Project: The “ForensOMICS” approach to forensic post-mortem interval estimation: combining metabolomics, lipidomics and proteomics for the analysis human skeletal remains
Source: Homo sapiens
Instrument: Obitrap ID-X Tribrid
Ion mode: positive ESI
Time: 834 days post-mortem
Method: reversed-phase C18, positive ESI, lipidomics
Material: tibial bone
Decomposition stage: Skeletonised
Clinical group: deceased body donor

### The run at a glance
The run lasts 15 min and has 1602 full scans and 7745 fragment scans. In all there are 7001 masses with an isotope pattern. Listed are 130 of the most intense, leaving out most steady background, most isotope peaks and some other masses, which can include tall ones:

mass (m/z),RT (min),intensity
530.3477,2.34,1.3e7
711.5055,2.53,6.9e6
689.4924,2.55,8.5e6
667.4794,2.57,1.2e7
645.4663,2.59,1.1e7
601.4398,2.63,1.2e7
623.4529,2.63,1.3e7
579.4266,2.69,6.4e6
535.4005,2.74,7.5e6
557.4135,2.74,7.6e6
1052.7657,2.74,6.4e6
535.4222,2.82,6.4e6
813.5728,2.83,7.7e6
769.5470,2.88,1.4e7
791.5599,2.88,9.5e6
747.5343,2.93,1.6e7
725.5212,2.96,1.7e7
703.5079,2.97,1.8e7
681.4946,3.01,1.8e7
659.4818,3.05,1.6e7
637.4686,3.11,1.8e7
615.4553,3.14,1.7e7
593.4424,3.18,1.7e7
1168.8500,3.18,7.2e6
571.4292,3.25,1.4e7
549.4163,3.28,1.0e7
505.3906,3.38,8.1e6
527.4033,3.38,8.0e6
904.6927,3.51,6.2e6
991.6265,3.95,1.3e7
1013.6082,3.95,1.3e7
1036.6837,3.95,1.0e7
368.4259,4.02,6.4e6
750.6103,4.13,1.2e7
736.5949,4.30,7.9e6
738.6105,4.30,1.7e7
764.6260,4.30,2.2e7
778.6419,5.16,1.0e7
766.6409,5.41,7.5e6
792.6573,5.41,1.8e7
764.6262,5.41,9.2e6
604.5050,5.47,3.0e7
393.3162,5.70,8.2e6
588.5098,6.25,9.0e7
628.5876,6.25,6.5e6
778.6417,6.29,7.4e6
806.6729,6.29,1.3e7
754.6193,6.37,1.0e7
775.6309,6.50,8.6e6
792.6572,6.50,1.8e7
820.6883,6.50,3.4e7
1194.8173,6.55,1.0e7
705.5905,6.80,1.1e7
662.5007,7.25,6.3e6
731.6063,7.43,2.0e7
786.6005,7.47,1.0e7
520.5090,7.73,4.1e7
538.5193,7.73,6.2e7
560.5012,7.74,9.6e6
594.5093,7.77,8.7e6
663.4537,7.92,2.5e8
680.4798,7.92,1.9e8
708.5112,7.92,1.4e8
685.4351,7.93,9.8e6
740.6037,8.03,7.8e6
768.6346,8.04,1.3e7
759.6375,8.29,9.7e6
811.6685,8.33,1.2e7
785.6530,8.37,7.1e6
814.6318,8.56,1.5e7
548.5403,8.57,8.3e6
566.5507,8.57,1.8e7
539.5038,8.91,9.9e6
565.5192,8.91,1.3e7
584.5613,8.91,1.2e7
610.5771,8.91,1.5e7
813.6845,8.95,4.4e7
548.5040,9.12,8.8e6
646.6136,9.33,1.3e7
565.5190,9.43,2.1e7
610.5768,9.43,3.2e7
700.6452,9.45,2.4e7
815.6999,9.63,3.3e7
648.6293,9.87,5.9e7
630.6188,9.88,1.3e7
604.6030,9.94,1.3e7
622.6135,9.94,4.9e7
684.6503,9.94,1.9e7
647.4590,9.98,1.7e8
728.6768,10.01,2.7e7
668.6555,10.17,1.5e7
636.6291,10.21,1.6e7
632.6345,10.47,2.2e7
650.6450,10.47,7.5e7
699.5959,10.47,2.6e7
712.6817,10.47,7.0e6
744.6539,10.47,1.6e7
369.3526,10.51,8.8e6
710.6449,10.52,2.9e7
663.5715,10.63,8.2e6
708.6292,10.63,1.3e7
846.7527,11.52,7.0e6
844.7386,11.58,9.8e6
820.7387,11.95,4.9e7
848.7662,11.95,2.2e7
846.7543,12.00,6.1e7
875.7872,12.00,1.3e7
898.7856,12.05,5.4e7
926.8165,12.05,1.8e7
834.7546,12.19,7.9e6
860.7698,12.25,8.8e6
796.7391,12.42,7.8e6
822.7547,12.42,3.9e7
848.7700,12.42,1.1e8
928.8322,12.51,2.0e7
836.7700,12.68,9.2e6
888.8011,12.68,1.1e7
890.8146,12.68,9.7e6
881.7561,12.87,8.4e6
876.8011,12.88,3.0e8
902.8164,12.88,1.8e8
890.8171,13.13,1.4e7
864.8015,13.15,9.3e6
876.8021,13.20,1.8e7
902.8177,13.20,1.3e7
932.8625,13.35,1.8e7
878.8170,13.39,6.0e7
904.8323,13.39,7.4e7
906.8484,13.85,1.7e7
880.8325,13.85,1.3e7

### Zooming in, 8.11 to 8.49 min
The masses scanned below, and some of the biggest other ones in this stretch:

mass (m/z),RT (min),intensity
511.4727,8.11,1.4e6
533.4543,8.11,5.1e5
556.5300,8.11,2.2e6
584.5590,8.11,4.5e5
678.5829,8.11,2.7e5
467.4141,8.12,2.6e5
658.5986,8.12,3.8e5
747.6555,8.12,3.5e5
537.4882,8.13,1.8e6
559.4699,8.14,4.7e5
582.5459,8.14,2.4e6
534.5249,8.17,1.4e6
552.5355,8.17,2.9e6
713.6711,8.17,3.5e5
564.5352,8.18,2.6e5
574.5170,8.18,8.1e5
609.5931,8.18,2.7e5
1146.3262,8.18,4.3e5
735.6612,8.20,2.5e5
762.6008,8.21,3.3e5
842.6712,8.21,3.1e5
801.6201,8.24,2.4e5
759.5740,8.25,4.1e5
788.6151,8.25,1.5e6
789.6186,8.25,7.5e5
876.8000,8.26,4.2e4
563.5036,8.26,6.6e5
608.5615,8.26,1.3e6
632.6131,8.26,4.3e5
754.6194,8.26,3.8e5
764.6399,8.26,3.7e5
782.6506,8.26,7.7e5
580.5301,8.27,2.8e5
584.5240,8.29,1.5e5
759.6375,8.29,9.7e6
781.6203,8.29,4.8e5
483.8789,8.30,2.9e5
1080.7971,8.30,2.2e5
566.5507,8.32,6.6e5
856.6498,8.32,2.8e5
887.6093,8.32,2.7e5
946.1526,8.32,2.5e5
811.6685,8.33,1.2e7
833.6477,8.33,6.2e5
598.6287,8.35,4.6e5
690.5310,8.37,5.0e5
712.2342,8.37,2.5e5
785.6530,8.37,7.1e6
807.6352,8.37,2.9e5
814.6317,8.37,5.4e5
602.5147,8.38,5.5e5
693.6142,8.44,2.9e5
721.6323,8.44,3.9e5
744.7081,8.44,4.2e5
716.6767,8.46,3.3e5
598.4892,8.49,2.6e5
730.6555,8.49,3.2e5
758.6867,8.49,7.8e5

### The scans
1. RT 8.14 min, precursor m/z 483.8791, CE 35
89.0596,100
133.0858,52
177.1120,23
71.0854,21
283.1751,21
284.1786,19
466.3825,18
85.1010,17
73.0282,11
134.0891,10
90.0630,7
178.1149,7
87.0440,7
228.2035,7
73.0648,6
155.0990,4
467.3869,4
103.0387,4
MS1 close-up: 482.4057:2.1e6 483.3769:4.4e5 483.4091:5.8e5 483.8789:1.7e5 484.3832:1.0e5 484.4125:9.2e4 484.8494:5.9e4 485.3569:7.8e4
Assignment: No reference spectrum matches. Formula: undetermined. Low-mass fragments fit 89.0596 C4H9O2+, 87.0440 C4H7O2+, 85.1010 C6H13+, 73.0648 C4H9O+, 73.0282 C3H5O2+, 71.0854 C5H11+. Commonly read as 89.0596 (polyethylene glycol unit), though other structures fit. The spectrum may be mixed.

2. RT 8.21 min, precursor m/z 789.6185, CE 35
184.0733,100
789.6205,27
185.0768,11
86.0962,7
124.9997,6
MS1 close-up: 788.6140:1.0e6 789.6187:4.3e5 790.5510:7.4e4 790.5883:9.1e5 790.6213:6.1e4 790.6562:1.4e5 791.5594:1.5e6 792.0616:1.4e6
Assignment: Lipid PC 36:1 (C44H86NO8P, [M+H]+); chains and positions are not fixed. What was isolated is the M+1 isotope of that ion. Confidence 0.90.

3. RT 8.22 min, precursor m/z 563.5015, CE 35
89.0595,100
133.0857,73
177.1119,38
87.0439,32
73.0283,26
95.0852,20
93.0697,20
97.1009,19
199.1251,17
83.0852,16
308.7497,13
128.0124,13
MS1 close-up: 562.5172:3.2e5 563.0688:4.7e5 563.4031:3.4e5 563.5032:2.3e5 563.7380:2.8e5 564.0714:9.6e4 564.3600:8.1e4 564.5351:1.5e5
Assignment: Best ion formula, uncertain: C36H67O4+. Confidence 0.82. The spectrum may be mixed.
Assigned peaks:
73.0283 C3H5O2+
83.0852 C6H11+
87.0439 C4H7O2+
93.0697 C7H9+
95.0852 C7H11+
97.1009 C7H13+

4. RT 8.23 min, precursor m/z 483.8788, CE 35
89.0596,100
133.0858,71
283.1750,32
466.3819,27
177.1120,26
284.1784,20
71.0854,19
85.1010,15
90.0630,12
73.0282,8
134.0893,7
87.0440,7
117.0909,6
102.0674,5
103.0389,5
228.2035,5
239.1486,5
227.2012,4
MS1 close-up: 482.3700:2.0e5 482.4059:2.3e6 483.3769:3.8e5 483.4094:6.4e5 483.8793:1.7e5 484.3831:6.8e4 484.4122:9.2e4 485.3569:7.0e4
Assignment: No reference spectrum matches. Formula: undetermined. Low-mass fragments fit 117.0909 C6H13O2+, 89.0596 C4H9O2+, 87.0440 C4H7O2+, 85.1010 C6H13+, 73.0282 C3H5O2+, 71.0854 C5H11+. Commonly read as 89.0596 (polyethylene glycol unit), though other structures fit. The spectrum may be mixed.

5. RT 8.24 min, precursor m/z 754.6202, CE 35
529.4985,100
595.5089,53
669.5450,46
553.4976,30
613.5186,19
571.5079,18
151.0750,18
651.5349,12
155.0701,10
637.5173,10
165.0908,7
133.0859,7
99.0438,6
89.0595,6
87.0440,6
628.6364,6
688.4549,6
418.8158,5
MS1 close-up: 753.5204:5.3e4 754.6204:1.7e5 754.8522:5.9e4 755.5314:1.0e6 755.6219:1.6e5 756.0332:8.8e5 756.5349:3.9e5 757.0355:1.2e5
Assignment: Best ion formula, uncertain: C44H84NO8+.
Assigned peaks:
87.0440 C4H7O2+
99.0438 C5H7O2+
151.0750 C9H11O2+
155.0701 C8H11O3+
165.0908 C10H13O2+
529.4985 C36H65O2+
637.5173 C42H69O4+
651.5349 C43H71O4+
669.5450 C43H73O5+

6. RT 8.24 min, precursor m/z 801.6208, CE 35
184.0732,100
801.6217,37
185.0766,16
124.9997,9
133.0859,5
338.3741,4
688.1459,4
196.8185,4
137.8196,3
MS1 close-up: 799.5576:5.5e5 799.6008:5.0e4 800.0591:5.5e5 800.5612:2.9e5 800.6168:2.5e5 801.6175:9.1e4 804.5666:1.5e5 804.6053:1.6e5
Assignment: Best ion formula, uncertain: C45H87NO8P+.

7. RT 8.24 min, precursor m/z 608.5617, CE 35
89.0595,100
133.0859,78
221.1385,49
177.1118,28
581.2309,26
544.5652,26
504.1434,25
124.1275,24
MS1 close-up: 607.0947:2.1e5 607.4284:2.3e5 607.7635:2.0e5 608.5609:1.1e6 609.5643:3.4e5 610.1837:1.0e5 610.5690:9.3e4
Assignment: Best ion formula, uncertain: C38H74NO4+. This scan alone may not settle the call. Confidence 0.85.

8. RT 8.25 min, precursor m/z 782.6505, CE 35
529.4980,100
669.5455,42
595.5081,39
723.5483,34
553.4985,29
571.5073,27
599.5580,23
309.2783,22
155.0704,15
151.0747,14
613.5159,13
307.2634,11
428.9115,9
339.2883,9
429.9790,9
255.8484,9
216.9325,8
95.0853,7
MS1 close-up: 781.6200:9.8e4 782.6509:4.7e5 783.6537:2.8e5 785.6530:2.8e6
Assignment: Best ion formula, uncertain: C46H88NO8+.
Assigned peaks:
95.0853 C7H11+
151.0747 C9H11O2+
155.0704 C8H11O3+
307.2634 C20H35O2+
309.2783 C20H37O2+
339.2883 C21H39O3+
529.4980 C36H65O2+
599.5580 C37H75O5+ loss of C9H13NO3
669.5455 C43H73O5+

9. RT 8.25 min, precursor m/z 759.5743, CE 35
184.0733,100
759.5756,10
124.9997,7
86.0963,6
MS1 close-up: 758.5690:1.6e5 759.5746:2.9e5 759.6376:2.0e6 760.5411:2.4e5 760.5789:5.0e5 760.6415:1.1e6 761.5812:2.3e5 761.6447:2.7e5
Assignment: Best ion formula, uncertain: C42H81NO8P+. The spectrum may be mixed.

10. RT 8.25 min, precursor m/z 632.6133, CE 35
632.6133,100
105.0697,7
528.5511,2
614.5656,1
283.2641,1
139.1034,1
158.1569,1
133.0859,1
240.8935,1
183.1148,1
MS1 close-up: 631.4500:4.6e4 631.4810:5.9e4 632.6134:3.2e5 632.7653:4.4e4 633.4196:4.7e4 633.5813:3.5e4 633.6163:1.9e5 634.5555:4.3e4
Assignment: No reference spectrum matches. Ranked ion formulas (unconfirmed): C45H78N+ 0.69. If C45H78N+: fragment formulas: 528.5511 C37H70N+, 105.0697 C8H9+.

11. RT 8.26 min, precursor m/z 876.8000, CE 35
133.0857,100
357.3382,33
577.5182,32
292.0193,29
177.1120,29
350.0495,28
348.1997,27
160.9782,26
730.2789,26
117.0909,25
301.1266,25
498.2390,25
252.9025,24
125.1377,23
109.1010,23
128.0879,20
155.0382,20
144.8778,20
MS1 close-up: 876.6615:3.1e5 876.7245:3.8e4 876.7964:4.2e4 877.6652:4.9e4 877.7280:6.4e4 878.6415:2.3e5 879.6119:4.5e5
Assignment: Ion formula C55H106NO6+; adduct and structure open. The spectrum may be mixed.

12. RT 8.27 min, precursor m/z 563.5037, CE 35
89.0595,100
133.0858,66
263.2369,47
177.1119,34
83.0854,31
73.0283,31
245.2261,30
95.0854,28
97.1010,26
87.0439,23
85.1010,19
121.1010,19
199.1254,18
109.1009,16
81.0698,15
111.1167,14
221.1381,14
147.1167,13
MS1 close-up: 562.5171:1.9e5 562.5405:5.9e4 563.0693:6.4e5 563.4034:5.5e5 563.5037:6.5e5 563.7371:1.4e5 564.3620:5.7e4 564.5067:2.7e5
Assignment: Best ion formula, uncertain: C36H67O4+. Confidence 0.82. The spectrum may be mixed.
Assigned peaks:
73.0283 C3H5O2+
81.0698 C6H9+
83.0854 C6H11+
85.1010 C6H13+
87.0439 C4H7O2+
95.0854 C7H11+
97.1010 C7H13+
109.1009 C8H13+
111.1167 C8H15+
121.1010 C9H13+
147.1167 C11H15+
245.2261 C18H29+
263.2369 C18H31O+

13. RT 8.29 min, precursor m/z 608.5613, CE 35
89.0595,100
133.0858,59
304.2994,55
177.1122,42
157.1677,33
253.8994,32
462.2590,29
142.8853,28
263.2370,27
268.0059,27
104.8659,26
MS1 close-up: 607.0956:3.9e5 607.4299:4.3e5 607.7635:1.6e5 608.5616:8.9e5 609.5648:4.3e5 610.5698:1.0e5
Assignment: Best ion formula, uncertain: C38H74NO4+. Confidence 0.71.
Assigned peaks:
263.2370 C18H31O+
304.2994 C21H38N+

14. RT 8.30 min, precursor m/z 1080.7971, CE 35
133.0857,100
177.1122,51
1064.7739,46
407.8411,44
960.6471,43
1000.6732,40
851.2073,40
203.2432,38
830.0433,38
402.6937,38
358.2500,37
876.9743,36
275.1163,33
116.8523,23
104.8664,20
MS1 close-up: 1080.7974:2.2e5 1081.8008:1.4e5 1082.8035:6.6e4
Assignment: Best ion formula, uncertain: C54H114NO19+. This spectrum alone may not be enough to confirm it. Much of the strong signal is not assigned to this ion.

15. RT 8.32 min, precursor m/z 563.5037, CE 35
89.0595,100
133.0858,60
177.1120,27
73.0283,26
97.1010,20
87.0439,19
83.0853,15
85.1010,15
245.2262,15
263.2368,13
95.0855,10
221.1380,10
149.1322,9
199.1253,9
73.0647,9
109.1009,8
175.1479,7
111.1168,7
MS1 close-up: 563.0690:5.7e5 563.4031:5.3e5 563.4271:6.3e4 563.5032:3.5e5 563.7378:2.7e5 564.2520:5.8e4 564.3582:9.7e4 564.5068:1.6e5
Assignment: Best ion formula, uncertain: C36H67O4+. Confidence 0.82. The spectrum may be mixed.
Assigned peaks:
73.0283 C3H5O2+
73.0647 C4H9O+
83.0853 C6H11+
85.1010 C6H13+
87.0439 C4H7O2+
95.0855 C7H11+
97.1010 C7H13+
109.1009 C8H13+
111.1168 C8H15+
149.1322 C11H17+
175.1479 C13H19+
245.2262 C18H29+
263.2368 C18H31O+

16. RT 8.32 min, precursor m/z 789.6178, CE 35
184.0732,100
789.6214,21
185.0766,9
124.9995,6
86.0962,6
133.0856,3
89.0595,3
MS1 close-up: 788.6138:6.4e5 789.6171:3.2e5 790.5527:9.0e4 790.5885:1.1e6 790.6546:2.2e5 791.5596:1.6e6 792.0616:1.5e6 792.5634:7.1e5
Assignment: Probably PC 36:1, C44H86NO8P, as [M+H]+. What was isolated is the M+1 isotope of that ion. Confidence 0.79.

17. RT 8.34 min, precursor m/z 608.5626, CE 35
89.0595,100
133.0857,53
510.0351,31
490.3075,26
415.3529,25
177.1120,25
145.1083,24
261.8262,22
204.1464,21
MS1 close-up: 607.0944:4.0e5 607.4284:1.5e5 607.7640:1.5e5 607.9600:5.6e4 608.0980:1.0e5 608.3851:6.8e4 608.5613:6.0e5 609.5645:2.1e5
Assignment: Ion formula C38H74NO4+; adduct and structure open. This scan alone may not settle the call. Confidence 0.94.

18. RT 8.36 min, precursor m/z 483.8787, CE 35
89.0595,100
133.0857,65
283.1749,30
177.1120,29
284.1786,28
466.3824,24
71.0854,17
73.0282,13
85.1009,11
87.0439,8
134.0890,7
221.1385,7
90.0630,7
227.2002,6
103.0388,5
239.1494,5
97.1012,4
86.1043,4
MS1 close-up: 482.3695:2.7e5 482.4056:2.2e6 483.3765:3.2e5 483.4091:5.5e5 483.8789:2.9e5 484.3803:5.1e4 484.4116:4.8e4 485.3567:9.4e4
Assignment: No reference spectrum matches. Formula: undetermined. Low-mass fragments fit 103.0388 C4H7O3+, 89.0595 C4H9O2+, 87.0439 C4H7O2+, 85.1009 C6H13+, 73.0282 C3H5O2+, 71.0854 C5H11+. Commonly read as 89.0595 (polyethylene glycol unit), though other structures fit. The spectrum may be mixed.

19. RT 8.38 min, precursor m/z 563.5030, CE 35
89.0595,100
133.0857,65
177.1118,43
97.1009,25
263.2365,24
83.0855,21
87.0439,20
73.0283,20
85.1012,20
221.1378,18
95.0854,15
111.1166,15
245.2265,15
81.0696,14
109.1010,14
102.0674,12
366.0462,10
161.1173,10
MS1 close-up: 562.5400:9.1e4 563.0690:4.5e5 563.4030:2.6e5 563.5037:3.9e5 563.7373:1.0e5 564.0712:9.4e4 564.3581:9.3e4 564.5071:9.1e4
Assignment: Best ion formula, uncertain: C36H67O4+. Confidence 0.82. The spectrum may be mixed.
Assigned peaks:
73.0283 C3H5O2+
81.0696 C6H9+
83.0855 C6H11+
85.1012 C6H13+
87.0439 C4H7O2+
95.0854 C7H11+
97.1009 C7H13+
109.1010 C8H13+
111.1166 C8H15+
161.1173 C8H17O3+
245.2265 C18H29+
263.2365 C18H31O+

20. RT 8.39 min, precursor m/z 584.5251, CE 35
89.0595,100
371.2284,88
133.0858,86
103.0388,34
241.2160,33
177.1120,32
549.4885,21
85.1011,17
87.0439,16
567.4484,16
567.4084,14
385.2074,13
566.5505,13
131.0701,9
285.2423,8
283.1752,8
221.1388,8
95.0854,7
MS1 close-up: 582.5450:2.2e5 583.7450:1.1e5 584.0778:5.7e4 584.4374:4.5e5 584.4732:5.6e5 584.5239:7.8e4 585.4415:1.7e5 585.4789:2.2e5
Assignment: Best ion formula, uncertain: C35H70NO5+. The spectrum may be mixed.
Assigned peaks:
85.1011 C6H13+
87.0439 C4H7O2+
95.0854 C7H11+
103.0388 C4H7O3+
131.0701 C6H11O3+
241.2160 C15H29O2+
285.2423 C17H33O3+
549.4885 C35H65O4+ loss of H2O + NH3

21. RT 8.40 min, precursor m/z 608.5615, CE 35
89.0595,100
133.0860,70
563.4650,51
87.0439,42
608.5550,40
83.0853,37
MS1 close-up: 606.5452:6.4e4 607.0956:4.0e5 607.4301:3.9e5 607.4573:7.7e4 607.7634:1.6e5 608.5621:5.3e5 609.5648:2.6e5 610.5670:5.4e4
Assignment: Ion formula C38H74NO4+; adduct and structure open. This scan alone may not settle the call. Confidence 0.94.
Assigned peaks:
83.0853 C6H11+
87.0439 C4H7O2+
608.5550 C38H74NO4+ precursor

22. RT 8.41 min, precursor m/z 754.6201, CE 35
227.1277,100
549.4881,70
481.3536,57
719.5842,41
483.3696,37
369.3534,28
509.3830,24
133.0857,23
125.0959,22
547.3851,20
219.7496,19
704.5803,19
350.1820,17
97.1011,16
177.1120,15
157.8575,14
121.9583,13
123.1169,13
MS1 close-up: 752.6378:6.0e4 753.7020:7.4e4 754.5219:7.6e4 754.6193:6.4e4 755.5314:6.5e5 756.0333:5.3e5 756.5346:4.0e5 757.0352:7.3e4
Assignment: Best ion formula, uncertain: C44H84NO8+. Confidence 0.53. The spectrum may be mixed.
Assigned peaks:
97.1011 C7H13+
123.1169 C9H15+
125.0959 C8H13O+
227.1277 C12H19O4+
481.3536 C28H49O6+
509.3830 C30H53O6+
549.4881 C35H65O4+
704.5803 C43H78NO6+

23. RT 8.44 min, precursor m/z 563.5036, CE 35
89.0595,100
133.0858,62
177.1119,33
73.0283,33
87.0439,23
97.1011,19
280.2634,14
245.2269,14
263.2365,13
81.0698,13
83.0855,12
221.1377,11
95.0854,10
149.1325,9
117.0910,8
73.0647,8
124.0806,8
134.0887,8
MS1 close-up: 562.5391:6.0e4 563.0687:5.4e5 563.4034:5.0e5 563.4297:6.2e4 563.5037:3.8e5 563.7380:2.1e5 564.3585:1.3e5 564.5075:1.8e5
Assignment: Best ion formula, uncertain: C36H67O4+. Confidence 0.82. The spectrum may be mixed.
Assigned peaks:
73.0283 C3H5O2+
73.0647 C4H9O+
81.0698 C6H9+
83.0855 C6H11+
87.0439 C4H7O2+
95.0854 C7H11+
97.1011 C7H13+
117.0910 C6H13O2+
149.1325 C11H17+
245.2269 C18H29+
263.2365 C18H31O+

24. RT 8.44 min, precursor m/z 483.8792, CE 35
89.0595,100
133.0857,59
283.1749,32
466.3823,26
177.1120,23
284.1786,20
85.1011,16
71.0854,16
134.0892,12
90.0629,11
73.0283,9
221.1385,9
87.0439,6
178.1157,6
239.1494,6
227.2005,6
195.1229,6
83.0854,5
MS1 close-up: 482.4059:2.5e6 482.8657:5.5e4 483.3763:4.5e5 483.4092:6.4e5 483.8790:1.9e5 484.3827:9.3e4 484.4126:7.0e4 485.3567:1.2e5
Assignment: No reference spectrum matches. Formula: undetermined. Low-mass fragments fit 89.0595 C4H9O2+, 87.0439 C4H7O2+, 85.1011 C6H13+, 73.0283 C3H5O2+, 71.0854 C5H11+. Commonly read as 89.0595 (polyethylene glycol unit), though other structures fit. The spectrum may be mixed.

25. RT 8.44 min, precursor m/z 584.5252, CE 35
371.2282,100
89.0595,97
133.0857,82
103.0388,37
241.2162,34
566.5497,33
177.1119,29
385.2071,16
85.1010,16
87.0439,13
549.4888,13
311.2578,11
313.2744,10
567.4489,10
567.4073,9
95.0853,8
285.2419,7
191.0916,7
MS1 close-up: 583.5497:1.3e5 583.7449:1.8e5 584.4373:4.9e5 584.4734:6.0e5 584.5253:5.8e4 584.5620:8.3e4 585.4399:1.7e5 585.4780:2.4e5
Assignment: Ion formula C35H70NO5+; adduct and structure open. Confidence 0.91. Class: Glycerolipids. The spectrum may be mixed.
Assigned peaks:
85.1010 C6H13+
87.0439 C4H7O2+
95.0853 C7H11+
103.0388 C4H7O3+
191.0916 C8H15O5+
241.2162 C15H29O2+
285.2419 C17H33O3+
311.2578 C19H35O3+
313.2744 C19H37O3+
549.4888 C35H65O4+ loss of H2O + NH3

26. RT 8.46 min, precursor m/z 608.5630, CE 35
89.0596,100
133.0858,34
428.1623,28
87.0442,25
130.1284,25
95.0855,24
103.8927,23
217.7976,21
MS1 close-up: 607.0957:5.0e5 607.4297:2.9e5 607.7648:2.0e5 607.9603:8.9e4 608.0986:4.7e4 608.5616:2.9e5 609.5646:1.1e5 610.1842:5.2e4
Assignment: Ion formula C38H74NO4+; adduct and structure open. This scan alone may not settle the call. Confidence 0.94.
Assigned peaks:
87.0442 C4H7O2+
95.0855 C7H11+

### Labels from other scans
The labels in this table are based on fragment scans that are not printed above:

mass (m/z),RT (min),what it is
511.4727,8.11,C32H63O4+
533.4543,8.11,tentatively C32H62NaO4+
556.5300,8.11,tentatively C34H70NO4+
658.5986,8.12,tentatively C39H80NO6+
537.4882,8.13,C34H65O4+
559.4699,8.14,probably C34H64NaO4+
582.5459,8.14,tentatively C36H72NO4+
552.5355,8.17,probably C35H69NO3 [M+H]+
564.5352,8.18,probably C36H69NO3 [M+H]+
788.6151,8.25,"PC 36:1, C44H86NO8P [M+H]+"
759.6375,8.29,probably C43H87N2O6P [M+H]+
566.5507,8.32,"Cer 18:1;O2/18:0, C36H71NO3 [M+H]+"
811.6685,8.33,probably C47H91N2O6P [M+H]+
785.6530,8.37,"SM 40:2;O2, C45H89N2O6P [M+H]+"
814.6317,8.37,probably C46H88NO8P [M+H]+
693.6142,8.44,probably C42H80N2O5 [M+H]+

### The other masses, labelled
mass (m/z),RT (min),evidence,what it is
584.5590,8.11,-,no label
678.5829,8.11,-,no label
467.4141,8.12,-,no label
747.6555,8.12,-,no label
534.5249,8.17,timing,probably [M+H-H2O]+ of the molecule that gives 552.5355 (C35H69NO3)
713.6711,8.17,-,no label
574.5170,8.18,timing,probably [M+Na]+ of the molecule that gives 552.5355 (C35H69NO3)
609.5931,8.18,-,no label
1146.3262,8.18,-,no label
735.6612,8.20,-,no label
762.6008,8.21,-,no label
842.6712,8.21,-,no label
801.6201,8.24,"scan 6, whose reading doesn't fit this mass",no label
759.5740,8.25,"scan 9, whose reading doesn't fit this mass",no label
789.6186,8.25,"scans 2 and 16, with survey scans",probably an isotope peak of 788.6151
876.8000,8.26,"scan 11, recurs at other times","probably C55H106NO6+ (the spectrum may be mixed) (perhaps background, or a peak's tail)"
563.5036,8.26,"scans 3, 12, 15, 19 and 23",tentatively C36H67O4+ (the spectrum may be mixed)
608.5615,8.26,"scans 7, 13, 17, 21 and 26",tentatively C38H74NO4+
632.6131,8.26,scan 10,no label
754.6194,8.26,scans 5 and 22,tentatively C44H84NO8+
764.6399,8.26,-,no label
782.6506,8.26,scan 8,tentatively C46H88NO8+
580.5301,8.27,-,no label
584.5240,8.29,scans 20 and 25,tentatively C35H70NO5+ (the spectrum may be mixed)
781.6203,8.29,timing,probably [M+Na]+ of the molecule that gives 759.6375 (C43H87N2O6P)
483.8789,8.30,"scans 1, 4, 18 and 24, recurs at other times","no label (perhaps background, or a peak's tail)"
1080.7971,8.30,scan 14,tentatively C54H114NO19+ (the spectrum may be mixed)
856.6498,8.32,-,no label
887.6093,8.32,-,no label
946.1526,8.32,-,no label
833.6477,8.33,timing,probably [M+Na]+ of the molecule that gives 811.6685 (C47H91N2O6P)
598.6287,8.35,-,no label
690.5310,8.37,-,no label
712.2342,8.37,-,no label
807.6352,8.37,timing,probably [M+Na]+ of the molecule that gives 785.6530 (SM 40:2;O2)
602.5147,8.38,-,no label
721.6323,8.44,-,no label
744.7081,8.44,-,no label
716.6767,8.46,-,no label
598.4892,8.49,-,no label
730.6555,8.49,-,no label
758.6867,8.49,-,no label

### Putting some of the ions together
- At 8.17 min, 3 masses probably come from one molecule, C35H69NO3: 552.5355 [M+H]+, 574.5170 [M+Na]+ and 534.5249 [M+H-H2O]+.
- At 8.29 min, 2 masses probably come from one molecule, C43H87N2O6P: 759.6375 [M+H]+ and 781.6203 [M+Na]+.
- At 8.33 min, 2 masses probably come from one molecule, C47H91N2O6P: 811.6685 [M+H]+ and 833.6477 [M+Na]+.
- At 8.37 min, 2 masses probably come from one molecule, SM 40:2;O2 (C45H89N2O6P): 785.6530 [M+H]+ and 807.6352 [M+Na]+.